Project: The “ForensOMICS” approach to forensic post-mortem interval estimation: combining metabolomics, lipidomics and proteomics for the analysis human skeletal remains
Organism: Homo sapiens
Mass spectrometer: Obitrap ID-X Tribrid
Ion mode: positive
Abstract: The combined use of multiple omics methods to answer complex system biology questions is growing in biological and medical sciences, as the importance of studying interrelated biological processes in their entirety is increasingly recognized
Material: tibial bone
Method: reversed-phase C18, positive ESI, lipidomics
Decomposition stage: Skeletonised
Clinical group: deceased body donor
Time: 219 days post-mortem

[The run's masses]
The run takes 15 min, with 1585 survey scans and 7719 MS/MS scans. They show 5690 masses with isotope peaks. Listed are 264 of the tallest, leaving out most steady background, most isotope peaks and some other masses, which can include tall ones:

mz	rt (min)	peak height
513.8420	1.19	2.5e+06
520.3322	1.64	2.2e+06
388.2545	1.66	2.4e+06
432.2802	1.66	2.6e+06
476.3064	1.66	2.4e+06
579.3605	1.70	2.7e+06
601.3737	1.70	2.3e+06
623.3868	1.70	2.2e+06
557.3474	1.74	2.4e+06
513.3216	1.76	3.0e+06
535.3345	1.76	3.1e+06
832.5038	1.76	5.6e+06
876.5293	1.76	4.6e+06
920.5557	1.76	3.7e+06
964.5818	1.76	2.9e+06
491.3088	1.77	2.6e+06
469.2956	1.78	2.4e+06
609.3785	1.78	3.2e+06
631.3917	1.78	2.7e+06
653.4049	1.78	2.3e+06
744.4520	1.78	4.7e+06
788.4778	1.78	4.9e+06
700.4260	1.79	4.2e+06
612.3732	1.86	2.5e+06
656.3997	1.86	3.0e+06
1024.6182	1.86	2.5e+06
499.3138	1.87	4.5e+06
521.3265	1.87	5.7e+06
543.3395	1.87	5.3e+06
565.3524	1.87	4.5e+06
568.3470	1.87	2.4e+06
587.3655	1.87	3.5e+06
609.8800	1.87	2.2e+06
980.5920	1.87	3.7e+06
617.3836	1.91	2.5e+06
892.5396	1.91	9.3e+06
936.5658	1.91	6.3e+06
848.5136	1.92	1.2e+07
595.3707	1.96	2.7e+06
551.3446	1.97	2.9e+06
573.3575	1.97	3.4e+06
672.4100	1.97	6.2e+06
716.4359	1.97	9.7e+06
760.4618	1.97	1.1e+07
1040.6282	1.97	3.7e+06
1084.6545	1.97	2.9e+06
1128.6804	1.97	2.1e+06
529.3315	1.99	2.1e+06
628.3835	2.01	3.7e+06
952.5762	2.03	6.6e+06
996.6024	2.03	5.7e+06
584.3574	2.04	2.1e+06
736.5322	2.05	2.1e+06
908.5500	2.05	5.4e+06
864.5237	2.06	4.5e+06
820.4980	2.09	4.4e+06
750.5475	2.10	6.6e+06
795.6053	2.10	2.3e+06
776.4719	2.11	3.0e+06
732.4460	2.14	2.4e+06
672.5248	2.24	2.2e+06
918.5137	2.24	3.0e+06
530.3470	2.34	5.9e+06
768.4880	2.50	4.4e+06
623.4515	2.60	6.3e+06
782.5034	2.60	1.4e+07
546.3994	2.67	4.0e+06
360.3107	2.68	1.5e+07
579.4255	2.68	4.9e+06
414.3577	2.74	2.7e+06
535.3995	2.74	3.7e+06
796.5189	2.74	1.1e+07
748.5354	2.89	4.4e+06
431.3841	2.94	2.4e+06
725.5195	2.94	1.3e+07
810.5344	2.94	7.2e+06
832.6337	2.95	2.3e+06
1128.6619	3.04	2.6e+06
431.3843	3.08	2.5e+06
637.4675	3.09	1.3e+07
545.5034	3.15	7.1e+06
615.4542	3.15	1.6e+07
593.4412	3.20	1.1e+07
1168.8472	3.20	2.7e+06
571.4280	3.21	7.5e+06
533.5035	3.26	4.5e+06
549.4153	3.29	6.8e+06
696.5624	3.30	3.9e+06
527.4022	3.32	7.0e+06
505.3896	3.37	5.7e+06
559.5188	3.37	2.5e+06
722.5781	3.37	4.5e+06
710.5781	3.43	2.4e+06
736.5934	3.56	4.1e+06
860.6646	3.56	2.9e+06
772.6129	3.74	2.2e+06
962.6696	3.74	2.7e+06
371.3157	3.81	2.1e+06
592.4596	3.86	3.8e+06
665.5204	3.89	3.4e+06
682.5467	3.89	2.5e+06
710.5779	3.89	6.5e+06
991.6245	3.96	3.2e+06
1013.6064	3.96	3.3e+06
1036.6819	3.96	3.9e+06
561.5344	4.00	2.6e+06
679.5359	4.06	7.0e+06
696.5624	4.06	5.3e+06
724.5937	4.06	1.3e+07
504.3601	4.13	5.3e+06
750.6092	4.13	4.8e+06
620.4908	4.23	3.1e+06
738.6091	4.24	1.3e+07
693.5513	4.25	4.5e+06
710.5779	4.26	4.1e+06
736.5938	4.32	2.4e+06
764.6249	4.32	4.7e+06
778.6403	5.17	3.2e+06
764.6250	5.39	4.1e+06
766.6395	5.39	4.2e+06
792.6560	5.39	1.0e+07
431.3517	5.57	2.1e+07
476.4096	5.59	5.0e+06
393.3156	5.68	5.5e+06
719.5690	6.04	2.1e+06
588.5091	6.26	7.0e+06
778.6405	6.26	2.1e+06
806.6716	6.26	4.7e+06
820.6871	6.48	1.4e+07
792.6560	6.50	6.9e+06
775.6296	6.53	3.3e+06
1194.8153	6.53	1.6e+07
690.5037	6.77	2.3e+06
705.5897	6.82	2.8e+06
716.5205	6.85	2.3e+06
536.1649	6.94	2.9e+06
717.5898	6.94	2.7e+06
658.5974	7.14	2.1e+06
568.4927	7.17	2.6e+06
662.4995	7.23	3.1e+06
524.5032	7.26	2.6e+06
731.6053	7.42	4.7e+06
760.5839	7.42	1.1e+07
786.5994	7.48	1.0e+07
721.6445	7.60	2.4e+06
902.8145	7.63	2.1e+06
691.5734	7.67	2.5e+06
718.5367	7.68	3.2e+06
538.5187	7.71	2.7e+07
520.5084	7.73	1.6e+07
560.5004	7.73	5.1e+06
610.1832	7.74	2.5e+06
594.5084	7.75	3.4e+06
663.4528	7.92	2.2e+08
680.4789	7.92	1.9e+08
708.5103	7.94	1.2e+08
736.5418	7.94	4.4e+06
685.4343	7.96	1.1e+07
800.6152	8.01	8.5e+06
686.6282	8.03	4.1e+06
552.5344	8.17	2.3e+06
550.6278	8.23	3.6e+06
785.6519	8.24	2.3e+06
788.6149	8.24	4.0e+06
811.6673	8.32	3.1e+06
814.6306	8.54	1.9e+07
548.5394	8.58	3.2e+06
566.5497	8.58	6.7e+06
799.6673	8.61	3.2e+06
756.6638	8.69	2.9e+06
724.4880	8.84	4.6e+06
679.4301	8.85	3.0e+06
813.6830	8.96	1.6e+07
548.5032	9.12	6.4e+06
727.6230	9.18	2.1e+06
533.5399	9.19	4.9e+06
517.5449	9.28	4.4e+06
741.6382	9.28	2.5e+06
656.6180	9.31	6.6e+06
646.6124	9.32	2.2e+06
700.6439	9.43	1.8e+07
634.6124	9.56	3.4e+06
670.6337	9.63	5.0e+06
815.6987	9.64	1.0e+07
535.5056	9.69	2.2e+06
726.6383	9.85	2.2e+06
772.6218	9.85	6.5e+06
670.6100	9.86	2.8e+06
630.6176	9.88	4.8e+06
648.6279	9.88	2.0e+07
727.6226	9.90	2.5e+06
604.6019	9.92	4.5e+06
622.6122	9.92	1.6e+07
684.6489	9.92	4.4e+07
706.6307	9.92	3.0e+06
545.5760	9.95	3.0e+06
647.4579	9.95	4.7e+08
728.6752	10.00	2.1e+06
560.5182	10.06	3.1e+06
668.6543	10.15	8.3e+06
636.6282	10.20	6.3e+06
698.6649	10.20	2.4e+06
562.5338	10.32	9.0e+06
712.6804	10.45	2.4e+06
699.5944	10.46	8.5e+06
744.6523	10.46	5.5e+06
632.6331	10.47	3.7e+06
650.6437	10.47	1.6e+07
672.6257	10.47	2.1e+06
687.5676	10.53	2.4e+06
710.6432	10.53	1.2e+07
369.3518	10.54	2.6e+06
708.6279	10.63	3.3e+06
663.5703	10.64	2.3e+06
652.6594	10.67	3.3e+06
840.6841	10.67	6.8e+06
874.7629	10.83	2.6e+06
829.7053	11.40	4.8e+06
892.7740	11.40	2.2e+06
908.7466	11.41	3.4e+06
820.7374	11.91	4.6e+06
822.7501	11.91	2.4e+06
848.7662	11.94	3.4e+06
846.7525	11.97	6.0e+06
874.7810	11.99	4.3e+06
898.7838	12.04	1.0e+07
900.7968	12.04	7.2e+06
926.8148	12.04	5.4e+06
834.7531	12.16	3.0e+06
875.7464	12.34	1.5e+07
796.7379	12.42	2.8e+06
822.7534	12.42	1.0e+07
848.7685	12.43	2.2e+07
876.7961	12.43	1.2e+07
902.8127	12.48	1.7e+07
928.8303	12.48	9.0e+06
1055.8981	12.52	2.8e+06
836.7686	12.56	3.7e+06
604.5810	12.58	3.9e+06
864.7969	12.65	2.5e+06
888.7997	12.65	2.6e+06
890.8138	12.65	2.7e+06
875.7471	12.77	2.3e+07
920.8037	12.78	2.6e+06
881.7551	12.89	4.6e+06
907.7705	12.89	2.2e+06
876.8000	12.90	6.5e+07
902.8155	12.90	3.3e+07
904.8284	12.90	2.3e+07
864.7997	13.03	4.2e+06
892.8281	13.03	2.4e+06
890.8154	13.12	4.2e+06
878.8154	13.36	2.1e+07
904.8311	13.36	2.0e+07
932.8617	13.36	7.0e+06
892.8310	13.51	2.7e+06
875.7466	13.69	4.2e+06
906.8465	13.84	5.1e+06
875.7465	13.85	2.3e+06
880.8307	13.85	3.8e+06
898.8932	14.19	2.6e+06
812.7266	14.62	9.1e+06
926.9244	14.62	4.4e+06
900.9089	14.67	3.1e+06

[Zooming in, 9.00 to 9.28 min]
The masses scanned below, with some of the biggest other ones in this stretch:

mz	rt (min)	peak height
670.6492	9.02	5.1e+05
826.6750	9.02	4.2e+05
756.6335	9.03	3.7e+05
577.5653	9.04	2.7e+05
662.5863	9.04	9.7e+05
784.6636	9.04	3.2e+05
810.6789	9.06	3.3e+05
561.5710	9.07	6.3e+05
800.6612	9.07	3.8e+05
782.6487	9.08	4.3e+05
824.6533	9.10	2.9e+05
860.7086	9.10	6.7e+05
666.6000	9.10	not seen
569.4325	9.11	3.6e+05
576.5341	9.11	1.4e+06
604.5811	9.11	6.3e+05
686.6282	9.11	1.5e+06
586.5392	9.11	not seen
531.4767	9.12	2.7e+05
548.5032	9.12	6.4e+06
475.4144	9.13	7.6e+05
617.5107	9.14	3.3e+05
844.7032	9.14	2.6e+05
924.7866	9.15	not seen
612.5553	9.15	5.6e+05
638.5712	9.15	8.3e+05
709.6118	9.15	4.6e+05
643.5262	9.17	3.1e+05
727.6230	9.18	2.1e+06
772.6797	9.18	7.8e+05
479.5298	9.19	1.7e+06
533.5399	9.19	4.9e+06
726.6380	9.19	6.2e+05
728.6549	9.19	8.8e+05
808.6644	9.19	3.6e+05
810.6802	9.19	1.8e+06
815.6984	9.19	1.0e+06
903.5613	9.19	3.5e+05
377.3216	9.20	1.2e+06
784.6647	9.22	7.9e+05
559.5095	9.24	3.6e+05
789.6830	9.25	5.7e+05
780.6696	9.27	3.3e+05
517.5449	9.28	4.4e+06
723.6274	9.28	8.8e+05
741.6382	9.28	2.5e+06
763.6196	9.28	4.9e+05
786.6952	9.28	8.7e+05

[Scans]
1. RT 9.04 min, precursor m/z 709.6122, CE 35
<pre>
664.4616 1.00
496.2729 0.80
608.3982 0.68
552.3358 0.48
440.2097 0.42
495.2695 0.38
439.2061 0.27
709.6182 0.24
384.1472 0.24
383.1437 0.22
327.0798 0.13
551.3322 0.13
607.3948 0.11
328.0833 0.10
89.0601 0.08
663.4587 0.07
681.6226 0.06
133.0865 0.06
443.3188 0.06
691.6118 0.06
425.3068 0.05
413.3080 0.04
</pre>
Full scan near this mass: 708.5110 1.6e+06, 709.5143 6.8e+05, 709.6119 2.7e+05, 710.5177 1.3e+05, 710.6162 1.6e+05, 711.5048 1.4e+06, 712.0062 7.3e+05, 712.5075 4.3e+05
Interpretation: Tentative composition C47H81O4+. Another ion of the same compound would help confirm this. Much of the strong signal is not assigned to this ion. The spectrum may be mixed.

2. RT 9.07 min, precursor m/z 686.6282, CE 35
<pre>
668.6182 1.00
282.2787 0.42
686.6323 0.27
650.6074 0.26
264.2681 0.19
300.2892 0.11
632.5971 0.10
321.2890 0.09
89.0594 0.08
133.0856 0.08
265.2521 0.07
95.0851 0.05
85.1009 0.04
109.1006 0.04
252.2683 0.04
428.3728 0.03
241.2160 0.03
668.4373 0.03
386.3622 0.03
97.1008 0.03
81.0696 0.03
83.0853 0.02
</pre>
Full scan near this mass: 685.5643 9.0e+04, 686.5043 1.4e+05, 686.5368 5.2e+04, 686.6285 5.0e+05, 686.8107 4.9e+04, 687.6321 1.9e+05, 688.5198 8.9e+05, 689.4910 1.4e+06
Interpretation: Tentatively the lipid Cer 41:0;O5 (C41H83NO6, [M+H]+).
Peak assignments:
  85.1009 C6H13+
  95.0851 C7H11+
  264.2681 C18H34N+
  265.2521 C18H33O+
  282.2787 C18H36NO+
  300.2892 C18H38NO2+
  632.5971 C41H78NO3+ (loss of 3 H2O)
  650.6074 C41H80NO4+ (loss of 2 H2O)
  668.6182 C41H82NO5+ (loss of H2O)
  686.6323 C41H84NO6+ precursor

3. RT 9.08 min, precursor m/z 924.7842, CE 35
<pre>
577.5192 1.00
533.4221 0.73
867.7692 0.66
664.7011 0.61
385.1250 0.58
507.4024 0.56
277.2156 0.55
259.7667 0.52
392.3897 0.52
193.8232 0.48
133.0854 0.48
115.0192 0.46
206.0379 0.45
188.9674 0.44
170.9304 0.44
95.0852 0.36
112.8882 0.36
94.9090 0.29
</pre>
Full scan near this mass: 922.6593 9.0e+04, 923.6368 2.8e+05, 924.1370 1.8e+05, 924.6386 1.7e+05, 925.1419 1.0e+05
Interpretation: Tentative composition C55H106NO9+. This scan alone may not settle the call.

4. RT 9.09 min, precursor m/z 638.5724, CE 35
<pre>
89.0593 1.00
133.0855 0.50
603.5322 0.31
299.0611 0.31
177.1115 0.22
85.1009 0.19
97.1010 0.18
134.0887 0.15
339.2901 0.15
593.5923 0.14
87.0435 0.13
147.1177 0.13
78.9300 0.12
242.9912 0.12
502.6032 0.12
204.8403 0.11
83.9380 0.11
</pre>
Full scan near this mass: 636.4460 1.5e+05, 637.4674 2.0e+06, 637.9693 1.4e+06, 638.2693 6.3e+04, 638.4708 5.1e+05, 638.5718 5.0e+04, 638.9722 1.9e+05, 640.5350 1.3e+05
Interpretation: Ion C39H76NO5+, likely [M+NH4]+ of C39H72O5; structure open. The spectrum may be mixed.
Peak assignments:
  85.1009 C6H13+
  87.0435 C4H7O2+
  97.1010 C7H13+
  339.2901 C24H37N+•
  603.5322 C39H71O4+ (loss of H2O + NH3)

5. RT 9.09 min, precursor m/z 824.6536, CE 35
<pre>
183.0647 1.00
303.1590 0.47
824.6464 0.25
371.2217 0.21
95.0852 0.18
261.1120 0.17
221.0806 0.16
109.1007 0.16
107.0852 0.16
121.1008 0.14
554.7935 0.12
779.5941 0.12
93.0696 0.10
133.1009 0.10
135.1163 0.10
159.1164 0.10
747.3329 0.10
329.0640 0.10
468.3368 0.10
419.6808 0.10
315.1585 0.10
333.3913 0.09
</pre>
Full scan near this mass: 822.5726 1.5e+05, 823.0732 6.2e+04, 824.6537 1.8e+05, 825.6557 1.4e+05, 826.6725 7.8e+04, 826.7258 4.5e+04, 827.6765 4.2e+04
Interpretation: Tentative composition C50H91KNO5+. Another ion of the same compound would help confirm this.
Peak assignments:
  93.0696 C7H9+
  95.0852 C7H11+
  107.0852 C8H11+
  109.1007 C8H13+
  121.1008 C9H13+
  135.1163 C10H15+
  159.1164 C12H15+
  183.0647 C9H11O4+
  221.0806 C12H13O4+
  261.1120 C15H17O4+
  303.1590 C18H23O4+
  315.1585 C19H23O4+
  371.2217 C23H31O4+
  779.5941 C48H84KO5+ (loss of C2H7N)
  824.6464 C50H91KNO5+ precursor

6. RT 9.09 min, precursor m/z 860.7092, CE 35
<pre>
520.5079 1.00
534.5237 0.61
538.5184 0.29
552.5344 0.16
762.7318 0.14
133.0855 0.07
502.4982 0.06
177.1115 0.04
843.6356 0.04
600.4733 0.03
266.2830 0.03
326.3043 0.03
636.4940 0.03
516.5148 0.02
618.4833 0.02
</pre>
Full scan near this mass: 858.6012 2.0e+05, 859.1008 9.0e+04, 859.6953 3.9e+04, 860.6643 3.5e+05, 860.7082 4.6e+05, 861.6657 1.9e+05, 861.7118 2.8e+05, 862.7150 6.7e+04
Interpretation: Tentative composition C49H99NO8P+.
Peak assignments:
  502.4982 C34H64NO+
  520.5079 C34H66NO2+
  534.5237 C35H68NO2+
  538.5184 C34H68NO3+
  552.5344 C35H70NO3+
  762.7318 C49H96NO4+ (loss of H3PO4)

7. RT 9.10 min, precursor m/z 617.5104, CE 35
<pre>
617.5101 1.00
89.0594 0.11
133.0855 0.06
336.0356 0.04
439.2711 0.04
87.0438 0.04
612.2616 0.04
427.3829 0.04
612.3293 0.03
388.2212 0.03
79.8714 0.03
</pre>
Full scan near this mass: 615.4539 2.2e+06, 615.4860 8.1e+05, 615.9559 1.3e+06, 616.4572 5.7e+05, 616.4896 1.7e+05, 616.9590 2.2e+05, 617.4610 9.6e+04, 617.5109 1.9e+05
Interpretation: Tentative composition C37H70NaO5+. This scan alone may not settle the call. The spectrum may be mixed.

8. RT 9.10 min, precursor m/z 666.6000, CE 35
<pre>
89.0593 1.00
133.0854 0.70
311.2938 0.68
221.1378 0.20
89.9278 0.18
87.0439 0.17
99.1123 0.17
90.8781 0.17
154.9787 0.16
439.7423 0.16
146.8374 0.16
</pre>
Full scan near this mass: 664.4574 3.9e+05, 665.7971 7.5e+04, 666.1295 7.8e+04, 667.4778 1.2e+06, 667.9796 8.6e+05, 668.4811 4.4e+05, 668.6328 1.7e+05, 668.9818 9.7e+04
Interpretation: Tentative composition C41H80NO5+.
Peak assignments:
  87.0439 C4H7O2+
  311.2938 C20H39O2+

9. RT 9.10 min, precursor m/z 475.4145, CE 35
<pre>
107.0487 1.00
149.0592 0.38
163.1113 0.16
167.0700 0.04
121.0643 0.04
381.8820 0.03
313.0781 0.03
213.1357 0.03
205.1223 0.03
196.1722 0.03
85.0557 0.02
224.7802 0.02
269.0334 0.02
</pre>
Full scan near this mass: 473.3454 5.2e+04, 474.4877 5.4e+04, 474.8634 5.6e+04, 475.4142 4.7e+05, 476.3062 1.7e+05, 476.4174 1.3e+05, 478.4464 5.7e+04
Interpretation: [M+H]+ of C31H54O3; a weak lead is octadecyl 3-(3-tert-butyl-4-hydroxyphenyl)propanoate, CCCCCCCCCCCCCCCCCCOC(=O)CCc1ccc(O)c(C(C)(C)C)c1 or something close to it. Likely class: Fatty Acyls.
Chance of each structure for C31H54O3 [M+H]+:
  octadecyl 3-(3-tert-butyl-4-hydroxyphenyl)propanoate, CCCCCCCCCCCCCCCCCCOC(=O)CCc1ccc(O)c(C(C)(C)C)c1 0.41
  tetradecyl 3-(3,5-ditert-butyl-4-hydroxyphenyl)propanoate, CCCCCCCCCCCCCCOC(=O)CCc1cc(C(C)(C)C)c(O)c(C(C)(C)C)c1 0.04
  not listed 0.55
Peak assignments:
  107.0487 C7H7O+
  149.0592 C9H9O2+
  163.1113 C11H15O+
  167.0700 C9H11O3+

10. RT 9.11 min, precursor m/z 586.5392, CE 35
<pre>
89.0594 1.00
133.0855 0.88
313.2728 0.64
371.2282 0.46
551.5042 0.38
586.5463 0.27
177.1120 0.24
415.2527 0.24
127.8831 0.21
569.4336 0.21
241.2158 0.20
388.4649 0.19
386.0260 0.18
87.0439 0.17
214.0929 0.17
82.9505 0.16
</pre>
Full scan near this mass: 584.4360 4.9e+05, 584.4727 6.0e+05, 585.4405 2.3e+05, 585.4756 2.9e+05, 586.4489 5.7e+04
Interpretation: The fragments point to diacylglycerol: DG 16:0_16:0, C35H68O5, [M+NH4]+.
Peak assignments:
  87.0439 C4H7O2+
  241.2158 C15H29O2+
  313.2728 C19H37O3+

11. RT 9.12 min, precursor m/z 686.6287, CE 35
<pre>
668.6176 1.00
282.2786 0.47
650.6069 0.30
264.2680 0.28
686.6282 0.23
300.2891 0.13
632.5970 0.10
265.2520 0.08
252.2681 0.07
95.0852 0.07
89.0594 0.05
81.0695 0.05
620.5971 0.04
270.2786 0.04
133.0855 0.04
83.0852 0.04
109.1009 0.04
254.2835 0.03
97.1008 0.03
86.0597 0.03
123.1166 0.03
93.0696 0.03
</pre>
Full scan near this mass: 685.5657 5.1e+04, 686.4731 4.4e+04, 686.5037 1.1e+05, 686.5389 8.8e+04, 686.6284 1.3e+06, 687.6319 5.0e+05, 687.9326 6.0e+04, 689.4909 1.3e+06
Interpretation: Tentatively the lipid Cer 41:0;O5 (C41H83NO6, [M+H]+).
Peak assignments:
  81.0695 C6H9+
  95.0852 C7H11+
  252.2681 C17H34N+
  264.2680 C18H34N+
  265.2520 C18H33O+
  282.2786 C18H36NO+
  300.2891 C18H38NO2+
  620.5971 C40H78NO3+
  632.5970 C41H78NO3+ (loss of 3 H2O)
  650.6069 C41H80NO4+ (loss of 2 H2O)
  668.6176 C41H82NO5+ (loss of H2O)
  686.6282 C41H84NO6+ precursor

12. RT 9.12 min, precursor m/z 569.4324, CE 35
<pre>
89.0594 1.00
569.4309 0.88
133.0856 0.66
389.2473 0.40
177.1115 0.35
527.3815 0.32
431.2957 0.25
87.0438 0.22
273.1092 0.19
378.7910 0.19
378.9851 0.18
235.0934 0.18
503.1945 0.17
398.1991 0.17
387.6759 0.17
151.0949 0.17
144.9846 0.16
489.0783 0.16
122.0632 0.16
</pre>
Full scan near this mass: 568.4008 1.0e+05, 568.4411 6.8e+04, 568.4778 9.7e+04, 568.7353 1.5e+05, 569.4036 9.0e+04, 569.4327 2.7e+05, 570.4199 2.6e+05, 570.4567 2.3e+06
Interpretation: Ion formula C35H62KO3+; adduct and structure open. Another ion of the same compound would help confirm this.

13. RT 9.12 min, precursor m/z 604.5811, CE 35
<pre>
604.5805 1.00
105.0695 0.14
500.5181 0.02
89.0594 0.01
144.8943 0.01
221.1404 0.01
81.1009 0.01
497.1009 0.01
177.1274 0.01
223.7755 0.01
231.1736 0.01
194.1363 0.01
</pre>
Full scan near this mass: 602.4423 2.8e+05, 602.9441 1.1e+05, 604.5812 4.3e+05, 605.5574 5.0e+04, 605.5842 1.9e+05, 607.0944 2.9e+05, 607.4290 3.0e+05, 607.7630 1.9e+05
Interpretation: Tentative formulas, best first: C43H74N+ 0.61. Assuming C43H74N+: peaks explained: 500.5181 C35H66N+, 105.0695 C8H9+.

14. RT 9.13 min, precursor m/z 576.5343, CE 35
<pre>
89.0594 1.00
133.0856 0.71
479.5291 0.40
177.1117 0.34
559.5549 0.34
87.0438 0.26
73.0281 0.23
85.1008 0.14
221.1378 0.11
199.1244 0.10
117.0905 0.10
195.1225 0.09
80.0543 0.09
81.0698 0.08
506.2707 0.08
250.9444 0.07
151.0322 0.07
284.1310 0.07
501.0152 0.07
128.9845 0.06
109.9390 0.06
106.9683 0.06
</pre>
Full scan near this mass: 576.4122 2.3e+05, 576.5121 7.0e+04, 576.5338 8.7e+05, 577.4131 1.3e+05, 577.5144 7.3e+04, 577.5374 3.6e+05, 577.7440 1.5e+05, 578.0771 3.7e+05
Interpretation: Fragments with one fitting formula: 117.0905 C6H13O2+, 89.0594 C4H9O2+, 87.0438 C4H7O2+, 85.1008 C6H13+, 81.0698 C6H9+, 73.0281 C3H5O2+. Often a marker: 89.0594 (polyethylene glycol unit); isomers are possible.

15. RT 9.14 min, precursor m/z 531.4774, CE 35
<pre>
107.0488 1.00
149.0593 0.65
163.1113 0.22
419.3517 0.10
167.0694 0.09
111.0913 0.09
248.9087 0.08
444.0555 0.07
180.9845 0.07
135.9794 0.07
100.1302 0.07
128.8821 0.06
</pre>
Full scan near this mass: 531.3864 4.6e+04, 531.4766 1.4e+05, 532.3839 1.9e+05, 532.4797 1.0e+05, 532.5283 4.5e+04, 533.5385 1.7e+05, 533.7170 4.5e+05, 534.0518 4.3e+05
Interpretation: Elutes with scan 12, and together they fit one molecule, C35H62O3, as [M+K]+ there and [M+H]+ here. Likely Irganox 1076, CCCCCCCCCCCCCCCCCCOC(=O)CCc1cc(C(C)(C)C)c(O)c(C(C)(C)C)c1 or a close isomer (C35H62O3, [M+H]+). Likely class: Fatty Acyls.
Peak assignments:
  107.0488 C7H7O+
  149.0593 C9H9O2+
  163.1113 C11H15O+
  167.0694 C9H11O3+
  419.3517 C27H47O3+

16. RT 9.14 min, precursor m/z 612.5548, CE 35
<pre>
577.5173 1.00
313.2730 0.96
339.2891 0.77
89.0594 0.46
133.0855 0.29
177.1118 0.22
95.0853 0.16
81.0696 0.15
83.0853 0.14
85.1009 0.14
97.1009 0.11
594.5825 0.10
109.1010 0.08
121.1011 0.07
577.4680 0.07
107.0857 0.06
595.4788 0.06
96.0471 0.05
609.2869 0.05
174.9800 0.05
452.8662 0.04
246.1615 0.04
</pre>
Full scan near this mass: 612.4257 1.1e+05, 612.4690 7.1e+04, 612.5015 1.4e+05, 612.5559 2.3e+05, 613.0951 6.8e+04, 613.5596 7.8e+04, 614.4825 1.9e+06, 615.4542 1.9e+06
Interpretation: Ion C37H74NO5+, likely [M+NH4]+ of C37H70O5; structure open. Likely class: Glycerolipids.
Peak assignments:
  81.0696 C6H9+
  83.0853 C6H11+
  85.1009 C6H13+
  95.0853 C7H11+
  97.1009 C7H13+
  107.0857 C8H11+
  109.1010 C8H13+
  121.1011 C9H13+
  313.2730 C19H37O3+
  339.2891 C21H39O3+
  577.5173 C37H69O4+ (loss of H2O + NH3)

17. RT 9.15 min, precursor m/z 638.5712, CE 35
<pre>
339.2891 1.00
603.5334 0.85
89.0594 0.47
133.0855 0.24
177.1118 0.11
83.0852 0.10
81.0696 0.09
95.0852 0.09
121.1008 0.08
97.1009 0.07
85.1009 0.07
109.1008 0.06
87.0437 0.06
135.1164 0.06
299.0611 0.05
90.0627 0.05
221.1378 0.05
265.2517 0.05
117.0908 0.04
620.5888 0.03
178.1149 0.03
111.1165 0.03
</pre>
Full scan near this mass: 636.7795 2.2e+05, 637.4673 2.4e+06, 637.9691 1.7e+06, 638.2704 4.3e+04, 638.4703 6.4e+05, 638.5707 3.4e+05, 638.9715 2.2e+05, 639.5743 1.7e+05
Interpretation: Tentative composition C39H76NO5+.
Peak assignments:
  81.0696 C6H9+
  83.0852 C6H11+
  85.1009 C6H13+
  87.0437 C4H7O2+
  95.0852 C7H11+
  97.1009 C7H13+
  109.1008 C8H13+
  121.1008 C9H13+
  135.1164 C10H15+
  265.2517 C18H33O+
  339.2891 C21H39O3+
  603.5334 C39H71O4+ (loss of H2O + NH3)

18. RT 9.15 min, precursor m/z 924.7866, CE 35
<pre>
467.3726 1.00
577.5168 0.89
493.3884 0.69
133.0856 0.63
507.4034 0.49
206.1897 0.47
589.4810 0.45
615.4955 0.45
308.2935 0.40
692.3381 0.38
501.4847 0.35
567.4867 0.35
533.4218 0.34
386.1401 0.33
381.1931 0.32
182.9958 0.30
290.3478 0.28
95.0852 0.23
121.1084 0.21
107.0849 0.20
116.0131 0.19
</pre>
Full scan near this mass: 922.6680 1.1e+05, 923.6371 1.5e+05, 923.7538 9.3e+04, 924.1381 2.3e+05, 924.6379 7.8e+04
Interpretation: Tentative composition C55H106NO9+. This scan alone may not settle the call.
Peak assignments:
  95.0852 C7H11+
  107.0849 C8H11+
  206.1897 C14H24N+
  308.2935 C20H38NO+
  467.3726 C28H51O5+
  493.3884 C30H53O5+
  501.4847 C31H65O4+
  507.4034 C31H55O5+
  577.5168 C37H69O4+

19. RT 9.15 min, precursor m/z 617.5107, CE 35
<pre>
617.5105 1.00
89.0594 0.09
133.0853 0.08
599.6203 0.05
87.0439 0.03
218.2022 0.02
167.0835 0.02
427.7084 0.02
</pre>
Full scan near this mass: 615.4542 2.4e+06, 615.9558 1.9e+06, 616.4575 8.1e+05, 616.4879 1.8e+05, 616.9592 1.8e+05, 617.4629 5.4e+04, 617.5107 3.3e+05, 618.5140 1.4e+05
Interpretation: Elutes with scan 16, and the two masses fit one molecule, C37H70O5, as [M+NH4]+ there and [M+Na]+ here. The ion is then C37H70NaO5+.
Peak assignments:
  87.0439 C4H7O2+
  218.2022 C16H26+•
  617.5105 C37H70NaO5+ precursor

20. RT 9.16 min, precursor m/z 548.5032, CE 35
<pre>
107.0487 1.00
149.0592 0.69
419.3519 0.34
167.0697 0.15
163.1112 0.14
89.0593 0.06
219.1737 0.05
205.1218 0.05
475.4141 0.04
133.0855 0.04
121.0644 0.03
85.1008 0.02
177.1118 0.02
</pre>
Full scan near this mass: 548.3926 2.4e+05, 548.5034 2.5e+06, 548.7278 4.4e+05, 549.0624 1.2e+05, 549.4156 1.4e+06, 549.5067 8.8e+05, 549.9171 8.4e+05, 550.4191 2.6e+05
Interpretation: Elutes with scan 15, and together they fit one molecule, C35H62O3, as [M+H]+ there and [M+NH4]+ here. So this ion is probably C35H66NO3+.
Peak assignments:
  107.0487 C7H7O+
  149.0592 C9H9O2+
  163.1112 C11H15O+
  167.0697 C9H11O3+
  205.1218 C13H17O2+
  219.1737 C15H23O+
  419.3519 C27H47O3+
  475.4141 C31H55O3+ (loss of C4H11N)

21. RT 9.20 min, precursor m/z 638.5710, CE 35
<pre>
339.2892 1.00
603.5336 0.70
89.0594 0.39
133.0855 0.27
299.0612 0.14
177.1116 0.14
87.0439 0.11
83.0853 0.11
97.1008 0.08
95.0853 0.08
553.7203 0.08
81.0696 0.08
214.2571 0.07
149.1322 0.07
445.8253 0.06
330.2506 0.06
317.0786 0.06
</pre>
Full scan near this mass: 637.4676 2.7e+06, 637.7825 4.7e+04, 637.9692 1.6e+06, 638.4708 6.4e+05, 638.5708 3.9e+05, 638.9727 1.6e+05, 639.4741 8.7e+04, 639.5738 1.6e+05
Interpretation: Ion C39H76NO5+, likely [M+NH4]+ of C39H72O5; structure open. Likely class: Glycerolipids.
Peak assignments:
  81.0696 C6H9+
  83.0853 C6H11+
  87.0439 C4H7O2+
  95.0853 C7H11+
  97.1008 C7H13+
  149.1322 C11H17+
  339.2892 C21H39O3+
  603.5336 C39H71O4+ (loss of H2O + NH3)

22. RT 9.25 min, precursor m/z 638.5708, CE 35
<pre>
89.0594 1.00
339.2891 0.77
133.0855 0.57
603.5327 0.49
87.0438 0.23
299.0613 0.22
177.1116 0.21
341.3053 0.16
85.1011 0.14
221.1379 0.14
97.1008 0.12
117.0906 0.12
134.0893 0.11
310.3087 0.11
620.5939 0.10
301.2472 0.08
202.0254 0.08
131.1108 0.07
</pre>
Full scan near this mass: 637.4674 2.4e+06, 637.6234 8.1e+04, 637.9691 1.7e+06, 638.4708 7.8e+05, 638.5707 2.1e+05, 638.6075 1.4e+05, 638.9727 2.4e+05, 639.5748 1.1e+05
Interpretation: Ion C39H76NO5+, likely [M+NH4]+ of C39H72O5; structure open. Likely class: Glycerolipids.
Peak assignments:
  85.1011 C6H13+
  87.0438 C4H7O2+
  97.1008 C7H13+
  117.0906 C6H13O2+
  310.3087 C20H40NO+
  339.2891 C21H39O3+
  603.5327 C39H71O4+ (loss of H2O + NH3)

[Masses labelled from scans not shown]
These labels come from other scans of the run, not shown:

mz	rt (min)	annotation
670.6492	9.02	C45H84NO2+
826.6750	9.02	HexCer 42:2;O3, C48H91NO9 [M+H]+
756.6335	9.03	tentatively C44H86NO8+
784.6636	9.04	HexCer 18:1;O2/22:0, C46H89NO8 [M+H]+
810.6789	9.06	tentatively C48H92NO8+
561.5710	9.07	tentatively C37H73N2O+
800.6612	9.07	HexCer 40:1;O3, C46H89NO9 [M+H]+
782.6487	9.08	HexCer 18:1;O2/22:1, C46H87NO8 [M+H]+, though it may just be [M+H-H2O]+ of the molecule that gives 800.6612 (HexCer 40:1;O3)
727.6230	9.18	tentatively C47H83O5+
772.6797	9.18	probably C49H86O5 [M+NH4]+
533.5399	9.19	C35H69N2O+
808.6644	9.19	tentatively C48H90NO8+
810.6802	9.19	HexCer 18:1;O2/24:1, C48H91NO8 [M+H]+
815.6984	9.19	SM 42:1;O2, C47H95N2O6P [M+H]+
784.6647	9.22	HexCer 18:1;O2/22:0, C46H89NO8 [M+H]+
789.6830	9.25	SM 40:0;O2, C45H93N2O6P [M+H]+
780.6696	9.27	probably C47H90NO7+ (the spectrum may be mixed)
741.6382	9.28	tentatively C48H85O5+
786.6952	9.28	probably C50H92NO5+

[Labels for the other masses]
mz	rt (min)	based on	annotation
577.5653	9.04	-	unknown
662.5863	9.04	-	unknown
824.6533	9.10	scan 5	tentatively C50H91KNO5+
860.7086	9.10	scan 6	tentatively C49H99NO8P+
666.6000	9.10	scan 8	tentatively C41H80NO5+ (not in the survey scan, so doubtful)
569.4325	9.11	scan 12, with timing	probably [M+K]+ of the molecule that gives 531.4767 (likely Irganox 1076 or an isomer), usually a lab contaminant
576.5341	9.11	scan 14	unknown
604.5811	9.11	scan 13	unknown
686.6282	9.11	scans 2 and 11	tentatively Cer 41:0;O5, C41H83NO6 [M+H]+
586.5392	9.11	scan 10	DG 16:0_16:0, C35H68O5 [M+NH4]+ (not in the survey scan, so doubtful)
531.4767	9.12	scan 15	likely Irganox 1076 or an isomer, C35H62O3 [M+H]+, usually a lab contaminant
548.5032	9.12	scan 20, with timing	probably [M+NH4]+ of the molecule that gives 531.4767 (likely Irganox 1076 or an isomer), usually a lab contaminant
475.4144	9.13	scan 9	tentatively octadecyl 3-(3-tert-butyl-4-hydroxyphenyl)propanoate or an isomer, C31H54O3 [M+H]+, usually a lab contaminant
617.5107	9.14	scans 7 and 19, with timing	probably [M+Na]+ of the molecule that gives 612.5553 (C37H70O5)
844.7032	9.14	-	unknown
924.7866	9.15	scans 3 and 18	tentatively C55H106NO9+ (not in the survey scan, so doubtful)
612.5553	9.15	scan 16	probably C37H70O5 [M+NH4]+
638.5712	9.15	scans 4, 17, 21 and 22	probably C39H72O5 [M+NH4]+ (the spectrum may be mixed)
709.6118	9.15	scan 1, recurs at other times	tentatively C47H81O4+ (the spectrum may be mixed) (perhaps background, or a peak's tail)
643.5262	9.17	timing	probably [M+Na]+ of the molecule that gives 638.5712 (C39H72O5)
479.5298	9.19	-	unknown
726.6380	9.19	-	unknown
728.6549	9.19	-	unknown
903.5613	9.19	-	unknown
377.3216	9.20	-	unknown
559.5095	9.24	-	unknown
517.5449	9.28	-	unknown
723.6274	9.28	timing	probably [M+H-H2O]+ of the molecule that gives 741.6382 (tentatively C48H84O5)
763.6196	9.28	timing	probably [M+Na]+ of the molecule that gives 741.6382 (tentatively C48H84O5)

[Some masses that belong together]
- At 9.12 min, 3 masses probably come from one molecule, likely Irganox 1076 or an isomer (C35H62O3), usually a lab contaminant: 531.4767 [M+H]+, 548.5032 [M+NH4]+ and 569.4325 [M+K]+.
- At 9.15 min, 2 masses probably come from one molecule, C39H72O5: 638.5712 [M+NH4]+ and 643.5262 [M+Na]+.
- At 9.15 min, 2 masses probably come from one molecule, C37H70O5: 612.5553 [M+NH4]+ and 617.5107 [M+Na]+.
- At 9.28 min, 3 masses probably come from one molecule, C48H84O5: 741.6382 [M+H]+, 763.6196 [M+Na]+ and 723.6274 [M+H-H2O]+.